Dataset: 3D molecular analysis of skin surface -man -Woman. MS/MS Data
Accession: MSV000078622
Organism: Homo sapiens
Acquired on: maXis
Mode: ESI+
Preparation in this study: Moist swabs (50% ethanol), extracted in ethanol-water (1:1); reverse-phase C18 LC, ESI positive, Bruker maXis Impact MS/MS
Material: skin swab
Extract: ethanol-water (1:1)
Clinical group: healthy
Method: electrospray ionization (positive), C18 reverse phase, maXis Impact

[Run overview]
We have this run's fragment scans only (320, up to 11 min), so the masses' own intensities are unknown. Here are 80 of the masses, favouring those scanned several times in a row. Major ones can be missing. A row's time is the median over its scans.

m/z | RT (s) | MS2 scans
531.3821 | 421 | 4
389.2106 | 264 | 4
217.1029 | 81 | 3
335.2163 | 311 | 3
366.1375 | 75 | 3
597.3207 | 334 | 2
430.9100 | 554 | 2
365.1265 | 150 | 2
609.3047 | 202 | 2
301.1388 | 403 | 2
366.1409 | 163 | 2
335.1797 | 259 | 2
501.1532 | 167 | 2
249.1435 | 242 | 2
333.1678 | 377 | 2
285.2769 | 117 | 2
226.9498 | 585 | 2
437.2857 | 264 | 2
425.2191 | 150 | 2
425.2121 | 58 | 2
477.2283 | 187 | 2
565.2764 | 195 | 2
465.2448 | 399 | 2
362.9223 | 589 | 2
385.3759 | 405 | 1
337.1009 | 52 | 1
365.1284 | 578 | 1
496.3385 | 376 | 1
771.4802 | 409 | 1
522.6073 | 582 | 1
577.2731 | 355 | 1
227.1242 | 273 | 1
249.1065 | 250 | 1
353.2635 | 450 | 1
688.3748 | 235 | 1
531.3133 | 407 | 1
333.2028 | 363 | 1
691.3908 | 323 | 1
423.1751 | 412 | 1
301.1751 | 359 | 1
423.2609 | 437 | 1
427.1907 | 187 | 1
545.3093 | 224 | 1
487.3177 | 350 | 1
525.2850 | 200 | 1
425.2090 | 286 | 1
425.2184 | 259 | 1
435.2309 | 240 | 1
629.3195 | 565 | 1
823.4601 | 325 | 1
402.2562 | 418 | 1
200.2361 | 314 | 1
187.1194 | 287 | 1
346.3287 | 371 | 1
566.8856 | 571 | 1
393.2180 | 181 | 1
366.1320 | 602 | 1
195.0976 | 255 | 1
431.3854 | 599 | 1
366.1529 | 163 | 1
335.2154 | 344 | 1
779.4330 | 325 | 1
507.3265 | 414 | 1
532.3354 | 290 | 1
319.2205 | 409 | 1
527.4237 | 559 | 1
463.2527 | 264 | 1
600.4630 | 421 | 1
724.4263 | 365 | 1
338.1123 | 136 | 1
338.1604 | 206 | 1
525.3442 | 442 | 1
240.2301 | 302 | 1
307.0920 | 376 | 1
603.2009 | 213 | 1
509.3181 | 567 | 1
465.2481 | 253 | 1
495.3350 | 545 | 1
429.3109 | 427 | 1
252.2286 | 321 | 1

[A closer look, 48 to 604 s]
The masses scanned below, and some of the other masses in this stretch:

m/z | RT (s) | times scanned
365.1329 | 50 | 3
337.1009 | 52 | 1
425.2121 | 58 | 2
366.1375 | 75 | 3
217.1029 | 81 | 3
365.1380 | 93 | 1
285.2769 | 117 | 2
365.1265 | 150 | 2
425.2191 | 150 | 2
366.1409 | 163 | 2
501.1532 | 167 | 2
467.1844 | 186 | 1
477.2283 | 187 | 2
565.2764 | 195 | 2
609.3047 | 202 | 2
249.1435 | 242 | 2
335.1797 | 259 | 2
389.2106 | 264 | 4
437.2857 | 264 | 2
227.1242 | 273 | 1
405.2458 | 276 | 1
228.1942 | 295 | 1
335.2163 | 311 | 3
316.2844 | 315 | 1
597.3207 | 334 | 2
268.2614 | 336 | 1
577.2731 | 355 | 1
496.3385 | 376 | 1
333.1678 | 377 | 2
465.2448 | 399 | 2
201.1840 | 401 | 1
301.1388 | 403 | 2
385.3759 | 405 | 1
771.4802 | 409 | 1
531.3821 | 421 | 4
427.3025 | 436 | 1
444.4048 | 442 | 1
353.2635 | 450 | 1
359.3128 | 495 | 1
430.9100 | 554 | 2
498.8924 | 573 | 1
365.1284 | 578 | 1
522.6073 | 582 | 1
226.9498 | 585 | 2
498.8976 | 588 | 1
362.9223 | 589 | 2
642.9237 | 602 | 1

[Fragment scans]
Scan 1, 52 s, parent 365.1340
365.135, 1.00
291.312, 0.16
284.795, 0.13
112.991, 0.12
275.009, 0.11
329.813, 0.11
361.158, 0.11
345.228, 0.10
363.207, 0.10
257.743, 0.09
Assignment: The ion is C20H22NaO5+. Another ion of the same compound would help confirm this.

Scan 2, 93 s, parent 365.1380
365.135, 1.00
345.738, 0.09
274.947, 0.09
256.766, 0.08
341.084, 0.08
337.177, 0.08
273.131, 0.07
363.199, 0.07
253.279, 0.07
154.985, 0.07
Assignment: Tentative composition C20H22NaO5+. Another ion of the same compound would help confirm this.

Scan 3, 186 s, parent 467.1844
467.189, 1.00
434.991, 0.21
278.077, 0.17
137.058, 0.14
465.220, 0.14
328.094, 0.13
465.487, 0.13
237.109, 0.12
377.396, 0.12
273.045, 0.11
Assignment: Tentative composition C21H32NaO10+. Another ion of the same compound would help confirm this.

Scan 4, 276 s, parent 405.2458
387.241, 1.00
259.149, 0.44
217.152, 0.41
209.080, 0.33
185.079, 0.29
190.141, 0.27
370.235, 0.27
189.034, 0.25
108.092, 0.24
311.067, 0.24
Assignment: Tentative composition C20H37O8+. A better scan would help confirm this. Much of the strong signal is not assigned to this ion.

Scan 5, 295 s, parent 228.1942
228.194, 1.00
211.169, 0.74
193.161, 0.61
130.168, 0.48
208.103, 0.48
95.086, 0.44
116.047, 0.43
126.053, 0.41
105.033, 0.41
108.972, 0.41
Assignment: Tentative composition C13H26NO2+. A better scan would help confirm this. Much of the strong signal is not assigned to this ion.

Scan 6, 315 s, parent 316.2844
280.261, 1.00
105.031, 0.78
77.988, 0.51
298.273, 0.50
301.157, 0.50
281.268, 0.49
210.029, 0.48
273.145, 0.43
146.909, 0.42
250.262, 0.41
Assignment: Tentative composition C18H38NO3+. Much of the strong signal is not assigned to this ion.

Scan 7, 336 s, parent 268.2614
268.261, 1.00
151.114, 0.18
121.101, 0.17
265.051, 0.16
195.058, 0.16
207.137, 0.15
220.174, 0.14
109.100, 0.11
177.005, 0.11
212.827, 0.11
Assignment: Tentative composition C17H34NO+. A better scan would help confirm this.

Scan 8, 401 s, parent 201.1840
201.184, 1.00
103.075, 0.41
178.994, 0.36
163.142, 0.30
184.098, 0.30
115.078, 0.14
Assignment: Tentative composition C12H25O2+.

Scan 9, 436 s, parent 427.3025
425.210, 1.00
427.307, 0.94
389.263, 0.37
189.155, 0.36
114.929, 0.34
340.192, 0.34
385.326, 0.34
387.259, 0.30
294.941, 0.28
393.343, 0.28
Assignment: Tentative composition C22H44NaO6+. Another ion of the same compound would help confirm this. Much of the strong signal is not assigned to this ion.

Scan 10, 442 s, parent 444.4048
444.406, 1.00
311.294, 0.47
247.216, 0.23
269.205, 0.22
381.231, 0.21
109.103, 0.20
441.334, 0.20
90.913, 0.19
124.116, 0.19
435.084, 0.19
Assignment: Tentative composition C26H54NO4+. Much of the strong signal is not assigned to this ion.

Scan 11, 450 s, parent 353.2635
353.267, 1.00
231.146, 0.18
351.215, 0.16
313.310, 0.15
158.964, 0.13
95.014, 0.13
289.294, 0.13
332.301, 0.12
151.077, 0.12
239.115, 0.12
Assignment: Tentative composition C19H38NaO4+. Another ion of the same compound would help confirm this. Much of the strong signal is not assigned to this ion.

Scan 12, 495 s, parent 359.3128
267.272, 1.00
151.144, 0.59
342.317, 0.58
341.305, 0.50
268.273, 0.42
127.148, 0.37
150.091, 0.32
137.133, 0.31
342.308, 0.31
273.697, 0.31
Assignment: Tentative composition C21H43O4+. Much of the strong signal is not assigned to this ion.

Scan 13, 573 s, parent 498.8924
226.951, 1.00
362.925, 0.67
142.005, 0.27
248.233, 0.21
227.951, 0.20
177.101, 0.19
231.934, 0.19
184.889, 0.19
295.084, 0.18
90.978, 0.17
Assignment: Reads as inorganic or metal-containing ion. Confidence 0.65.

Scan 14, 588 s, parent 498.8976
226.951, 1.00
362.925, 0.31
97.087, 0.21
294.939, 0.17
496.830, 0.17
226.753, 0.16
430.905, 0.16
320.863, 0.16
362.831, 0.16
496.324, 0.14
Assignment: Reads as salt cluster ion. Confidence 0.65.

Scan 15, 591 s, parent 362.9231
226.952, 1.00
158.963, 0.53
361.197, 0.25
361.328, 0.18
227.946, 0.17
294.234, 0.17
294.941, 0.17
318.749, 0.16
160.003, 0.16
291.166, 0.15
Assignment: Reads as salt cluster ion. A better scan would help confirm this. Confidence 0.78.

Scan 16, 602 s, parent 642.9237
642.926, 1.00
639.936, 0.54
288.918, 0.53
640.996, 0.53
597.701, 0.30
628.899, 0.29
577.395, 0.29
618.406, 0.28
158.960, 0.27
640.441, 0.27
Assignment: Reads as inorganic or metal-containing ion. Confidence 0.65.

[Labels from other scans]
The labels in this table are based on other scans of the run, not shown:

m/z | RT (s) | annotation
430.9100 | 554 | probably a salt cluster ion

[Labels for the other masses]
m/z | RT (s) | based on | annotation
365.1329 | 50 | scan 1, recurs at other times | probably C20H22NaO5+ (perhaps background, or a peak's tail)
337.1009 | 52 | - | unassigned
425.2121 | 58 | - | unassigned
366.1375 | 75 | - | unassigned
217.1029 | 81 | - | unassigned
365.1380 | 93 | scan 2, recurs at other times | tentatively C20H22NaO5+ (perhaps background, or a peak's tail)
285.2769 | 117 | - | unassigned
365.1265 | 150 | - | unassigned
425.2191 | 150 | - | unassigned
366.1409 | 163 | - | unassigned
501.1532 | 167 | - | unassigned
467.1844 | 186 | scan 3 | tentatively C21H32NaO10+
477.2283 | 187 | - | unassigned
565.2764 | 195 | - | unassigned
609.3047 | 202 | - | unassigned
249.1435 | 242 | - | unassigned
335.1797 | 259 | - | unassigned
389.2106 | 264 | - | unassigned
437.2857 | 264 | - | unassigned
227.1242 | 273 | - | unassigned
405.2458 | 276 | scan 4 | tentatively C20H37O8+ (the spectrum may be mixed)
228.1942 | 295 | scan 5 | tentatively C13H26NO2+ (the spectrum may be mixed)
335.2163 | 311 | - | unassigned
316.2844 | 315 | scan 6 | tentatively C18H38NO3+ (the spectrum may be mixed)
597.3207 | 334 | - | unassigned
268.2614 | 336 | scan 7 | tentatively C17H34NO+
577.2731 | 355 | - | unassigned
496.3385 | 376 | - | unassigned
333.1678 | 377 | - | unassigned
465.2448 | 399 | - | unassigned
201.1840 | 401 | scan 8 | tentatively C12H25O2+
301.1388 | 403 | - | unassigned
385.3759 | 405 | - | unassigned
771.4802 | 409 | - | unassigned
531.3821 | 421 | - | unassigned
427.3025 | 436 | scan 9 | tentatively C22H44NaO6+ (the spectrum may be mixed)
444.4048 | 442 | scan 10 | tentatively C26H54NO4+ (the spectrum may be mixed)
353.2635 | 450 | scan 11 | tentatively C19H38NaO4+ (the spectrum may be mixed)
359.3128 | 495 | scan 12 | tentatively C21H43O4+ (the spectrum may be mixed)
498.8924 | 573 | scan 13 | probably an inorganic or metal-containing ion
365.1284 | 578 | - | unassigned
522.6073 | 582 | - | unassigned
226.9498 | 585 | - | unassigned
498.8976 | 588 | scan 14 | probably a salt cluster ion
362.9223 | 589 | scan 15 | probably a salt cluster ion
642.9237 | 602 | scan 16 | probably an inorganic or metal-containing ion